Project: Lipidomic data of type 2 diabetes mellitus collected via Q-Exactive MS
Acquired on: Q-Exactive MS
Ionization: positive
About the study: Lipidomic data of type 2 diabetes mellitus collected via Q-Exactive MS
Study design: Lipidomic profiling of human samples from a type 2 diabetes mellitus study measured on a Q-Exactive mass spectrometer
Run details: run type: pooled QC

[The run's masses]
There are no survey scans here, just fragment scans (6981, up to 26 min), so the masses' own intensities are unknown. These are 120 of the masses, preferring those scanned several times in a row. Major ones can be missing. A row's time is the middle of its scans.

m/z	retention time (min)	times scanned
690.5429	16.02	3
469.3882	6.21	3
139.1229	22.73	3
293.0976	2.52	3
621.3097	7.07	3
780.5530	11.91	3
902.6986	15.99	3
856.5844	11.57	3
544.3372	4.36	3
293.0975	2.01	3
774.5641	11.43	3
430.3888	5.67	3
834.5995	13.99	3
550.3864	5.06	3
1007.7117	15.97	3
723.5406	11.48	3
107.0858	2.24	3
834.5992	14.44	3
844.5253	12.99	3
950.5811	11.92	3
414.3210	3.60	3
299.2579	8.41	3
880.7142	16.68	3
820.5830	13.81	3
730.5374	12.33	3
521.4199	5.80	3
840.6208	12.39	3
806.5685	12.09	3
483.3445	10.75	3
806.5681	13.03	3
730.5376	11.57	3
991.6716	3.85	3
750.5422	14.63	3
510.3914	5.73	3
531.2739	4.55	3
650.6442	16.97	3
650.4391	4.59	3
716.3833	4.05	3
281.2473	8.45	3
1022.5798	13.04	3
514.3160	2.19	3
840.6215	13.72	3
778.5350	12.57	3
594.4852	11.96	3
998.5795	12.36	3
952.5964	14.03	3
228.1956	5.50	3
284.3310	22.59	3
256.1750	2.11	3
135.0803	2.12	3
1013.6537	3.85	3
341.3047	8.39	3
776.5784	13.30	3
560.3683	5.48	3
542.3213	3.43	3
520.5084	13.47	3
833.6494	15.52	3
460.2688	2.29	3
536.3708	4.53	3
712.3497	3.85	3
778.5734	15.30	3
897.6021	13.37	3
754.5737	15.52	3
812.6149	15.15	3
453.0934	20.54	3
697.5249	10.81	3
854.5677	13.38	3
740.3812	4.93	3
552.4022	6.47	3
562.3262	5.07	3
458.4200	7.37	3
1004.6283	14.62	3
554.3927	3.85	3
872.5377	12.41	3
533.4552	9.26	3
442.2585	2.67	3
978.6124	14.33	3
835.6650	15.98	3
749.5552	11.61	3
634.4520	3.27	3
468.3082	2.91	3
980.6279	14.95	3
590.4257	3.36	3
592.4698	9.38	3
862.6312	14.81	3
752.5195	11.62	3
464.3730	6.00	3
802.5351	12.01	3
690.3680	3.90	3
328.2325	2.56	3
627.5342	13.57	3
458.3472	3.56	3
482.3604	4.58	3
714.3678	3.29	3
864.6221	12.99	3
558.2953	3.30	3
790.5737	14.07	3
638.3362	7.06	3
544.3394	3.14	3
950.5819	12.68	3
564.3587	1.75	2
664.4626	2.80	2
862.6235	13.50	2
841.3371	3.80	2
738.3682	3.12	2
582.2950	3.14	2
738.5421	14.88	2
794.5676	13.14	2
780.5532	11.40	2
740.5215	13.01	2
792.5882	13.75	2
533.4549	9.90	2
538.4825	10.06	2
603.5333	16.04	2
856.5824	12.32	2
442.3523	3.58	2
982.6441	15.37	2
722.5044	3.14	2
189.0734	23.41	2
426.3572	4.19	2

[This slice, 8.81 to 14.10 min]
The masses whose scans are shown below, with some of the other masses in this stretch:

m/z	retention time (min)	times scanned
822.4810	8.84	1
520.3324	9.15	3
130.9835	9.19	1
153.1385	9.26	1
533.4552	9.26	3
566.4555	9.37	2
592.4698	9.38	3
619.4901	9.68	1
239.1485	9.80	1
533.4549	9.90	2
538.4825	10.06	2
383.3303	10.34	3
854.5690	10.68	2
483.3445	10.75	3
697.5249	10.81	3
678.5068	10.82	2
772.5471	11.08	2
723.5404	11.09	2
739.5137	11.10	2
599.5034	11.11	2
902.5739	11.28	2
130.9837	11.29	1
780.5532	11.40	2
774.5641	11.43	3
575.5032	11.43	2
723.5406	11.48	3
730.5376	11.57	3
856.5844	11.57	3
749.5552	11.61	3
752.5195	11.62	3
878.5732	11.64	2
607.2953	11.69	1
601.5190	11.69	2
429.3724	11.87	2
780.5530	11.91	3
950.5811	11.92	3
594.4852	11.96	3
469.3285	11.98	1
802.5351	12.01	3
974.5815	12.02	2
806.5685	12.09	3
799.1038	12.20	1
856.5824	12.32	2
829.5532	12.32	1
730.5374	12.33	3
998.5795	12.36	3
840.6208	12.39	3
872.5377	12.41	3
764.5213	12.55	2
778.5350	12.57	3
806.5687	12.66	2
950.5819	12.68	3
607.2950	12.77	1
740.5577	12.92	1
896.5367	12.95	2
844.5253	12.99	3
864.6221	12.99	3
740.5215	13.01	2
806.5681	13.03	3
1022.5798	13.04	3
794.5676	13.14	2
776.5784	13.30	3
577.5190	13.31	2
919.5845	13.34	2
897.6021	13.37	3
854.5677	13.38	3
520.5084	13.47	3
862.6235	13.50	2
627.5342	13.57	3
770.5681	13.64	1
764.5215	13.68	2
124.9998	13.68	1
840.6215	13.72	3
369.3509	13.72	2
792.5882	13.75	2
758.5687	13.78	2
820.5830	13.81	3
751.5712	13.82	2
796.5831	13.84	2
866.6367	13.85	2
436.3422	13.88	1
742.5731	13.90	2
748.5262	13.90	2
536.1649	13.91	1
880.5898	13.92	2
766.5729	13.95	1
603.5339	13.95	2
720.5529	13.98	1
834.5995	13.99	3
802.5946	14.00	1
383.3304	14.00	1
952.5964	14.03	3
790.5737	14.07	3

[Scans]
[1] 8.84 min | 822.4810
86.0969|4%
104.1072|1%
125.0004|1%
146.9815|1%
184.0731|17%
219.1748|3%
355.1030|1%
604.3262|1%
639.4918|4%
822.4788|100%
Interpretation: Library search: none. Formula: undetermined. By mass alone: 104.1072 C5H14NO+, 86.0969 C5H12N+.

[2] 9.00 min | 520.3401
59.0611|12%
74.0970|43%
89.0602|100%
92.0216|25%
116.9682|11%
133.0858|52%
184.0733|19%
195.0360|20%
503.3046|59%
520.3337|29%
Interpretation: Best ion formula, uncertain: C26H51NO7P+. This spectrum alone may not be enough to confirm it.
Assigned peaks: 184.0733 C5H15NO4P+; 74.0970 C4H12N+

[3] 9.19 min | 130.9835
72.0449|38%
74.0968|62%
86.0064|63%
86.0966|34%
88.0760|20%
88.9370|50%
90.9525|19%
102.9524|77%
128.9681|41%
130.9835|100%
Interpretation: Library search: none. Formula: undetermined. Precursor loses C2H4 to 102.9524, C3H6 to 88.9370.

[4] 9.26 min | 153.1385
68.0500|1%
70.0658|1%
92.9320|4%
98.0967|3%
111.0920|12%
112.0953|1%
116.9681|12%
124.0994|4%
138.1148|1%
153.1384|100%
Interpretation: Composition C9H17N2+; not identified further.
Assigned peaks: 153.1384 C9H17N2+ precursor; 111.0920 C6H11N2+; 98.0967 C6H12N+; 70.0658 C4H8N+; 68.0500 C4H6N+

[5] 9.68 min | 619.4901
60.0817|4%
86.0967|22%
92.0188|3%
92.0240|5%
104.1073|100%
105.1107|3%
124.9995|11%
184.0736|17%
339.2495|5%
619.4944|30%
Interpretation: Tentatively the lipid PC O-26:0 (C34H70NO7P, [M+H-H2O]+). The selected precursor is its M+1 isotope peak.

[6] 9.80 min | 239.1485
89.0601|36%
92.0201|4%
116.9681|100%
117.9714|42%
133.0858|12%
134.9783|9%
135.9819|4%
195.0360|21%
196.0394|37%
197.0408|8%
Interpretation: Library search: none. Formula: undetermined. By mass alone: 133.0858 C6H13O3+, 89.0601 C4H9O2+. Possible markers: 89.0601 (polyethylene glycol unit).

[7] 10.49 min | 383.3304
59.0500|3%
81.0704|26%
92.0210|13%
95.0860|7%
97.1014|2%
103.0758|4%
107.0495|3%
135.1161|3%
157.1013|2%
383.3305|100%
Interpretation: Likely formula C27H42O ([M+H]+, ion C27H43O+). Likely class: Steroids and steroid derivatives.
Chance of each structure for C27H42O [M+H]+: 3,5-cholestadien-7-one, CC(C)CCCC(C)C1CCC2C3C(=O)C=C4C=CCCC4(C)C3CCC12C 0.38; CC(C)CCCC(C)C1CCC2C3=CC=C4CC(=O)CCC4(C)C3CCC21C 0.13; CC(C)CCCC(C)C1CCC2C3C(C=O)=C4C=CCCC4(C)C3CCC12C 0.06; CC(C)CCCC(C)C1CCC2C3CC(=O)C4=CC=CCC4(C)C3CCC12C 0.03; none of these 0.40
Assigned peaks: 383.3305 C27H43O+ precursor; 157.1013 C12H13+; 107.0495 C7H7O+; 97.1014 C7H13+; 95.0860 C7H11+; 81.0704 C6H9+; 59.0500 C3H7O+

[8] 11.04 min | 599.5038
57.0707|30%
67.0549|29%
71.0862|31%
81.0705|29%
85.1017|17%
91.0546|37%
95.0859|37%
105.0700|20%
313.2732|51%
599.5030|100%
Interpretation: Best ion formula, uncertain: C39H67O4+.
Assigned peaks: 599.5030 C39H67O4+ precursor; 105.0700 C8H9+; 95.0859 C7H11+; 91.0546 C7H7+; 85.1017 C6H13+; 81.0705 C6H9+; 71.0862 C5H11+; 67.0549 C5H7+; 57.0707 C4H9+

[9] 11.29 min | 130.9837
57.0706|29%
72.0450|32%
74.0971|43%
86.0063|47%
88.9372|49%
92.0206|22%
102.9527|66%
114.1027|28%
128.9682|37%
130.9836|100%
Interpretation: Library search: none. Formula: undetermined. Precursor loses C2H4 to 102.9527, C3H6 to 88.9372.

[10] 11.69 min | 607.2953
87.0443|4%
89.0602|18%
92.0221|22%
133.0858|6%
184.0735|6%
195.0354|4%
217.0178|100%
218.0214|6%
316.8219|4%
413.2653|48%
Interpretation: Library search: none. Formula: undetermined. By mass alone: 133.0858 C6H13O3+, 89.0602 C4H9O2+. Possible markers: 89.0602 (polyethylene glycol unit).

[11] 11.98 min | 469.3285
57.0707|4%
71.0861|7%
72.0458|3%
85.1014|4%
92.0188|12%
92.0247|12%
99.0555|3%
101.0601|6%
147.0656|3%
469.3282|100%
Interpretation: Best ion formula, uncertain: C28H46NaO4+. A better scan would help confirm this.

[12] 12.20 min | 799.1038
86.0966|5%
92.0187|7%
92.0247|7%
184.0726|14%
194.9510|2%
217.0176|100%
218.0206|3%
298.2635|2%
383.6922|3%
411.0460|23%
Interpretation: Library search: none. Formula: undetermined. By mass alone: 92.0247 C4H2N3+, 86.0966 C5H12N+.

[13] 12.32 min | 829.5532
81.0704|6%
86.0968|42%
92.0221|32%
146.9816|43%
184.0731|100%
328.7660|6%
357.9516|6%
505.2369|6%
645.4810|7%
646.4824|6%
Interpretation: Best ion formula, uncertain: C46H80NNaO8P+. The selected precursor is its M+1 isotope peak.

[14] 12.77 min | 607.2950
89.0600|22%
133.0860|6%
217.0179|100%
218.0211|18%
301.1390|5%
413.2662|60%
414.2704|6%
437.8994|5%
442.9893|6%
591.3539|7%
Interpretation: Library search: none. Formula: undetermined. By mass alone: 133.0860 C6H13O3+, 89.0600 C4H9O2+. Possible markers: 89.0600 (polyethylene glycol unit).

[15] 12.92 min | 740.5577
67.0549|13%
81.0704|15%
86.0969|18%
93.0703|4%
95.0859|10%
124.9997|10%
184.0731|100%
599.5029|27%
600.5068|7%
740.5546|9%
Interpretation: ether phosphatidylcholine; PC O-34:4; C42H78NO7P; [M+H]+.
Assigned peaks: 740.5546 C42H79NO7P+ precursor; 599.5029 C39H67O4+; 184.0731 C5H15NO4P+; 124.9997 C2H6O4P+; 95.0859 C7H11+; 93.0703 C7H9+; 86.0969 C5H12N+; 81.0704 C6H9+; 67.0549 C5H7+

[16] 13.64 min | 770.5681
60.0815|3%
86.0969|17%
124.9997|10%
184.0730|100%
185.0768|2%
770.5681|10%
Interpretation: Composition C43H81NO8P+; not identified further. Likely class: Glycerophospholipids.
Assigned peaks: 770.5681 C43H81NO8P+ precursor; 184.0730 C5H15NO4P+; 124.9997 C2H6O4P+; 86.0969 C5H12N+

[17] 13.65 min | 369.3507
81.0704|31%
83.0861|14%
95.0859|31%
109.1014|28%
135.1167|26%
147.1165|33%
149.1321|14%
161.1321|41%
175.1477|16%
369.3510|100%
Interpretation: Composition C27H45+; not identified further. Likely class: Steroids and steroid derivatives.
Chance of each structure: Cholestan-3-One, CC(C)CCCC(C)C1CCC2C3CCC4CC(=O)CCC4(C)C3CCC12C as [M+H-H2O]+ 0.18; 5-beta-cholestan-3-beta,6-beta-diol, CC(C)CCCC(C)C1CCC2C3CC(O)C4CC(O)CCC4(C)C3CCC12C as [M+H-2H2O]+ 0.07; 5beta-cholestane-3alpha,7alpha-diol, CC(C)CCCC(C)C1CCC2C3C(O)CC4CC(O)CCC4(C)C3CCC12C as [M+H-2H2O]+ 0.06; 5alpha-Hydroxycholesterol, CC(C)CCCC(C)C1CCC2C3CCC4(O)CC(O)CCC4(C)C3CCC12C as [M+H-2H2O]+ 0.06; CC(C)CCCC(C)C1CCC2C3CCC4CC(O)CC(O)C4(C)C3CCC12C as [M+H-2H2O]+ 0.05; none of these 0.58
Assigned peaks: 369.3510 C27H45+ precursor; 175.1477 C13H19+; 161.1321 C12H17+; 149.1321 C11H17+; 147.1165 C11H15+; 135.1167 C10H15+; 109.1014 C8H13+; 95.0859 C7H11+; 83.0861 C6H11+; 81.0704 C6H9+

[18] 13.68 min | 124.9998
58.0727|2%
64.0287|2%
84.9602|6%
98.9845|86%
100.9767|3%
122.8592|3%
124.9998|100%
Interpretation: Composition C2H6O4P+; not identified further. Possibly formed in the source.
Assigned peaks: 124.9998 C2H6O4P+ precursor; 98.9845 H4O4P+

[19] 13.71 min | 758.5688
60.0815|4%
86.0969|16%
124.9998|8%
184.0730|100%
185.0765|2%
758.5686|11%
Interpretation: phosphatidylcholine; PC 34:2; C42H80NO8P; [M+H]+. Sum composition; the individual chains are not resolved.
Assigned peaks: 758.5686 C42H81NO8P+ precursor; 184.0730 C5H15NO4P+; 124.9998 C2H6O4P+; 86.0969 C5H12N+

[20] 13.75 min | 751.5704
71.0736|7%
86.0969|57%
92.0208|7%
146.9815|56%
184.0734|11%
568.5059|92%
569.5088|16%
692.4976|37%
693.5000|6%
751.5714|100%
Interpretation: Likely formula C41H81N2O6P ([M+Na]+, ion C41H81N2NaO6P+). Likely class: Sphingolipids.
Assigned peaks: 751.5714 C41H81N2NaO6P+ precursor; 568.5059 C36H67NNaO2+; 146.9815 C2H5NaO4P+; 86.0969 C5H12N+

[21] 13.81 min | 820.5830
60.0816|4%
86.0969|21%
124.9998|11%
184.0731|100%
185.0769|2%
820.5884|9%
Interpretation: Composition C47H83NO8P+; not identified further. Likely class: Glycerophospholipids.
Assigned peaks: 820.5884 C47H83NO8P+ precursor; 184.0731 C5H15NO4P+; 124.9998 C2H6O4P+; 86.0969 C5H12N+

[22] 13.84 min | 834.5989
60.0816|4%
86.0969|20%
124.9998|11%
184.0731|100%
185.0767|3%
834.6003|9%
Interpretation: PC 40:6, C48H84NO8P, [M+H]+; phosphatidylcholine by its class-specific fragments. Only the total of carbons and double bonds is known.
Assigned peaks: 834.6003 C48H85NO8P+ precursor; 184.0731 C5H15NO4P+; 124.9998 C2H6O4P+; 86.0969 C5H12N+; 60.0816 C3H10N+

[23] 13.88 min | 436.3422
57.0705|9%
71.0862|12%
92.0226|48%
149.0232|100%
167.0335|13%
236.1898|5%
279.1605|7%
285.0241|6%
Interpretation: Likely formula C26H42O4 ([M+NH4]+, ion C26H46NO4+). Likely class: Benzene and substituted derivatives.
Chance of each structure for C26H42O4 [M+NH4]+: Dinonyl phthalate, CCCCCCCCCOC(=O)c1ccccc1C(=O)OCCCCCCCCC 0.11; Octyl decyl phthalate, CCCCCCCCCCOC(=O)c1ccccc1C(=O)OCCCCCCCC 0.05; 1-O-heptyl 2-O-undecyl benzene-1,2-dicarboxylate, CCCCCCCCCCCOC(=O)c1ccccc1C(=O)OCCCCCCC 0.04; bis(2-ethylheptyl) benzene-1,2-dicarboxylate, CCCCCC(CC)COC(=O)c1ccccc1C(=O)OCC(CC)CCCCC 0.03; none of these 0.77
Assigned peaks: 279.1605 C16H23O4+; 167.0335 C8H7O4+; 149.0232 C8H5O3+; 71.0862 C5H11+; 57.0705 C4H9+

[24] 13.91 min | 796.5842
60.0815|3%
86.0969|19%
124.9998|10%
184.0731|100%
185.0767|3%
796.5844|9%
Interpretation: Composition C45H83NO8P+; not identified further. Likely class: Glycerophospholipids.
Assigned peaks: 796.5844 C45H83NO8P+ precursor; 184.0731 C5H15NO4P+; 124.9998 C2H6O4P+; 86.0969 C5H12N+

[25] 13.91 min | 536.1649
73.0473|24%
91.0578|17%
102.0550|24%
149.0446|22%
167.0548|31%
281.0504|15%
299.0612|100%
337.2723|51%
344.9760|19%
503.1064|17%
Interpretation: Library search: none. Formula: undetermined. By mass alone: 149.0446 C5H9O5+, 102.0550 C4H8NO2+.

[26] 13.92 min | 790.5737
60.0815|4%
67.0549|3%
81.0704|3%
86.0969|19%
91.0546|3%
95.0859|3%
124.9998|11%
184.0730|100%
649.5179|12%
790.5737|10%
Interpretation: [M+H]+ of PC O-38:7, C46H80NO7P (rule-based lipid annotation). Only the total of carbons and double bonds is known.
Assigned peaks: 790.5737 C46H81NO7P+ precursor; 649.5179 C36H74O7P+; 184.0730 C5H15NO4P+; 124.9998 C2H6O4P+; 86.0969 C5H12N+

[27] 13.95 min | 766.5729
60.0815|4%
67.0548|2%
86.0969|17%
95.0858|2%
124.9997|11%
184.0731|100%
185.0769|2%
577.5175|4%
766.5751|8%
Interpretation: [M+H]+ of PC O-36:5, C44H80NO7P (rule-based lipid annotation). Only the total of carbons and double bonds is known.
Assigned peaks: 766.5751 C44H81NO7P+ precursor; 184.0731 C5H15NO4P+; 124.9997 C2H6O4P+; 86.0969 C5H12N+

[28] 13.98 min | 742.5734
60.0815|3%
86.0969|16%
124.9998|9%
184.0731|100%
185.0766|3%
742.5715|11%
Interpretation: ether phosphatidylcholine; PC O-34:3; C42H80NO7P; [M+H]+.
Assigned peaks: 742.5715 C42H81NO7P+ precursor; 184.0731 C5H15NO4P+; 124.9998 C2H6O4P+; 86.0969 C5H12N+

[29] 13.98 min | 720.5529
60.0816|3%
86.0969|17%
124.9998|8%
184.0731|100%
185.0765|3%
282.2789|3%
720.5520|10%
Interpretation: [M+H]+ of PC 31:0, C39H78NO8P (rule-based lipid annotation).
Assigned peaks: 720.5520 C39H79NO8P+ precursor; 184.0731 C5H15NO4P+; 124.9998 C2H6O4P+; 86.0969 C5H12N+

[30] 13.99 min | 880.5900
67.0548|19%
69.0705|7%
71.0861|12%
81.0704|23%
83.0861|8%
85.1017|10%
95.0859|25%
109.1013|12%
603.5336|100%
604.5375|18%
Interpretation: [M+NH4]+ of PI 36:2, C45H83O13P (rule-based lipid annotation). Only the total of carbons and double bonds is known.
Assigned peaks: 109.1013 C8H13+; 95.0859 C7H11+; 85.1017 C6H13+; 83.0861 C6H11+; 81.0704 C6H9+; 71.0861 C5H11+; 69.0705 C5H9+; 67.0548 C5H7+

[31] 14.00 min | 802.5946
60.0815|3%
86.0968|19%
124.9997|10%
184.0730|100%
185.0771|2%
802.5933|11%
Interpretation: Lipid PC 36:2;O (C44H84NO9P, [M+H]+); chains and positions are not fixed.
Assigned peaks: 802.5933 C44H85NO9P+ precursor; 184.0730 C5H15NO4P+; 124.9997 C2H6O4P+; 86.0968 C5H12N+

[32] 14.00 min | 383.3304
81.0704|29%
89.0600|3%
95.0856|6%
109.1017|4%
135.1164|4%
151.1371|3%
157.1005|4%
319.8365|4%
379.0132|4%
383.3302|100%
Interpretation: Likely formula C27H42O ([M+H]+, ion C27H43O+). Likely class: Steroids and steroid derivatives.
Chance of each structure: 3,5-cholestadien-7-one, CC(C)CCCC(C)C1CCC2C3C(=O)C=C4C=CCCC4(C)C3CCC12C as [M+H]+ 0.26; CC(C)CCCC(C)C1CCC2C3C(C=O)=C4C=CCCC4(C)C3CCC12C as [M+H]+ 0.12; 7-Oxocholesterol, CC(C)CCCC(C)C1CCC2C3C(=O)C=C4CC(O)CCC4(C)C3CCC12C as [M+H-H2O]+ 0.06; none of these 0.56
Assigned peaks: 383.3302 C27H43O+ precursor; 135.1164 C10H15+; 109.1017 C8H13+; 95.0856 C7H11+; 81.0704 C6H9+

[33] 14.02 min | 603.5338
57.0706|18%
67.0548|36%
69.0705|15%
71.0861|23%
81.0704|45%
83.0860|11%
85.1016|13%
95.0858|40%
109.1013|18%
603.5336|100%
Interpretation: Likely formula C39H72O5 ([M+H-H2O]+, ion C39H71O4+). Likely class: Glycerolipids.
Assigned peaks: 603.5336 C39H71O4+ precursor; 109.1013 C8H13+; 95.0858 C7H11+; 85.1016 C6H13+; 83.0860 C6H11+; 81.0704 C6H9+; 71.0861 C5H11+; 69.0705 C5H9+; 67.0548 C5H7+; 57.0706 C4H9+

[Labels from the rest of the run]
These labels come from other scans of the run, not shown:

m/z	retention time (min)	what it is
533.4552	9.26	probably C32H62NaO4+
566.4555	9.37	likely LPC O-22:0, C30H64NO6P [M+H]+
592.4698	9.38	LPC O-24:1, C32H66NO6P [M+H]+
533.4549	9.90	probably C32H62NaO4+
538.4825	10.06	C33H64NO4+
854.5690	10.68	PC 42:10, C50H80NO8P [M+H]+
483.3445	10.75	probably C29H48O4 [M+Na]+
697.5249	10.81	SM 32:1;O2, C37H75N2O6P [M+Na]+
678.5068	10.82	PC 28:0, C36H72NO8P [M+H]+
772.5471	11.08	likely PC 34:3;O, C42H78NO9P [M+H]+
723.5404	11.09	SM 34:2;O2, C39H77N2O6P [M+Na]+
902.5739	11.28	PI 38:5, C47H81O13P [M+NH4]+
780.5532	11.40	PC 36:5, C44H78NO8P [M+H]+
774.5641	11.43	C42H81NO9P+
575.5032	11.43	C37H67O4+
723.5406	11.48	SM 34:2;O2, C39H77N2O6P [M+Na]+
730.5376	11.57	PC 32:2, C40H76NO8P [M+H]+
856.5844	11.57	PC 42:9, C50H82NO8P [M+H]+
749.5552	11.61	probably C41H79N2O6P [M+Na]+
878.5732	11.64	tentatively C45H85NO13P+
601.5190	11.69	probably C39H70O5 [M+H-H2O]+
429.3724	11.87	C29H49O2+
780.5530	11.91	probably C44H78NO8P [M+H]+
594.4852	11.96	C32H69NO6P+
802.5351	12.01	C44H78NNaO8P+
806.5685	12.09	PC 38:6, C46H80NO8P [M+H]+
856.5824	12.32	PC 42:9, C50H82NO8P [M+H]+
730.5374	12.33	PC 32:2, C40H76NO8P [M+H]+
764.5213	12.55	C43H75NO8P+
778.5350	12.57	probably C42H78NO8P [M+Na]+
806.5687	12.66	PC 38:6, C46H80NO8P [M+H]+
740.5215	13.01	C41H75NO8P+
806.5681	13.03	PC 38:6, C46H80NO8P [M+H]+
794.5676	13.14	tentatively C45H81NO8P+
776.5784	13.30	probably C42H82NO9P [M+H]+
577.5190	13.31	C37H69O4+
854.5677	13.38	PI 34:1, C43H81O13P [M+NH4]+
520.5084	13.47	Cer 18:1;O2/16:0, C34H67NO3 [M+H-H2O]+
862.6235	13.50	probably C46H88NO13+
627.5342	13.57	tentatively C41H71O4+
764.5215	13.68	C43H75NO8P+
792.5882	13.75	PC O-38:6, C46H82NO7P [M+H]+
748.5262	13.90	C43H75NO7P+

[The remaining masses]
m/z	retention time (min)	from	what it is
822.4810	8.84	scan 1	not assigned
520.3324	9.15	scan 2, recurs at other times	tentatively C26H51NO7P+ (perhaps background, or a peak's tail)
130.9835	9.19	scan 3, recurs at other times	not assigned (perhaps background, or a peak's tail)
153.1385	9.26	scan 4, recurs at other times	C9H17N2+ (perhaps background, or a peak's tail)
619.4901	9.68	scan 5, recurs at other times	perhaps an isotope peak of C34H69NO6P+ (perhaps background, or a peak's tail)
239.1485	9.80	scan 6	not assigned
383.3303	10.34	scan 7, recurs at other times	probably C27H42O [M+H]+ (perhaps background, or a peak's tail)
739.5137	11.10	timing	probably [M+K]+ of the molecule that gives 723.5404 (SM 34:2;O2)
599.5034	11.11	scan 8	tentatively C39H67O4+
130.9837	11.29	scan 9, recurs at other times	not assigned (perhaps background, or a peak's tail)
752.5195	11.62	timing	probably [M+Na]+ of the molecule that gives 730.5376 (PC 32:2)
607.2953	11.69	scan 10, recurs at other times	not assigned (perhaps background, or a peak's tail)
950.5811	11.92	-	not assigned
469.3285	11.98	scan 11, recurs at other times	tentatively C28H46NaO4+ (perhaps background, or a peak's tail)
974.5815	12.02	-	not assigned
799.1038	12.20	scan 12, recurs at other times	not assigned (perhaps background, or a peak's tail)
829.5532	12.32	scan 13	perhaps an isotope peak of C46H80NNaO8P+
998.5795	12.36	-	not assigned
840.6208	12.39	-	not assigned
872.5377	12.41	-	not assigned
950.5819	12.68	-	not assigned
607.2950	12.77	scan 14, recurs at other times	not assigned (perhaps background, or a peak's tail)
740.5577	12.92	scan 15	PC O-34:4, C42H78NO7P [M+H]+
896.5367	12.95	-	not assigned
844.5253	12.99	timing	probably [M+K]+ of the molecule that gives 806.5681 (PC 38:6)
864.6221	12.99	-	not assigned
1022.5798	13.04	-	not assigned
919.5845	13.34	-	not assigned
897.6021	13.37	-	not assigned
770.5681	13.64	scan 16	C43H81NO8P+
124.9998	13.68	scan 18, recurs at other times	C2H6O4P+ (perhaps background, or a peak's tail)
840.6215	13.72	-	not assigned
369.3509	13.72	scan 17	C27H45+
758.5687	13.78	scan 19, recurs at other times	PC 34:2, C42H80NO8P [M+H]+ (perhaps background, or a peak's tail)
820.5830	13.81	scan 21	C47H83NO8P+
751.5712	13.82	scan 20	probably C41H81N2O6P [M+Na]+
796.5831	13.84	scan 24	C45H83NO8P+
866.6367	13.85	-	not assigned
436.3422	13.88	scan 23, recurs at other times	probably C26H42O4 [M+NH4]+ (perhaps background, or a peak's tail)
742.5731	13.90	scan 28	PC O-34:3, C42H80NO7P [M+H]+
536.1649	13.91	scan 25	not assigned
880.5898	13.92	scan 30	PI 36:2, C45H83O13P [M+NH4]+
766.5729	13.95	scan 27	PC O-36:5, C44H80NO7P [M+H]+
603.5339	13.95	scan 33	probably C39H72O5 [M+H-H2O]+
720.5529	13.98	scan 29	PC 31:0, C39H78NO8P [M+H]+
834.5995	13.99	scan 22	PC 40:6, C48H84NO8P [M+H]+
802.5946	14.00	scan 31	PC 36:2;O, C44H84NO9P [M+H]+
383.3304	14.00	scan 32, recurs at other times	probably C27H42O [M+H]+ (perhaps background, or a peak's tail)
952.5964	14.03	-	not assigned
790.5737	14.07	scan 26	PC O-38:7, C46H80NO7P [M+H]+

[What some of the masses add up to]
- At 11.09 min, 2 masses probably come from one molecule, SM 34:2;O2 (C39H77N2O6P): 723.5404 [M+Na]+ and 739.5137 [M+K]+.
- At 11.57 min, 2 masses probably come from one molecule, PC 32:2 (C40H76NO8P): 730.5376 [M+H]+ and 752.5195 [M+Na]+.
- At 13.03 min, 2 masses probably come from one molecule, PC 38:6 (C46H80NO8P): 806.5681 [M+H]+ and 844.5253 [M+K]+.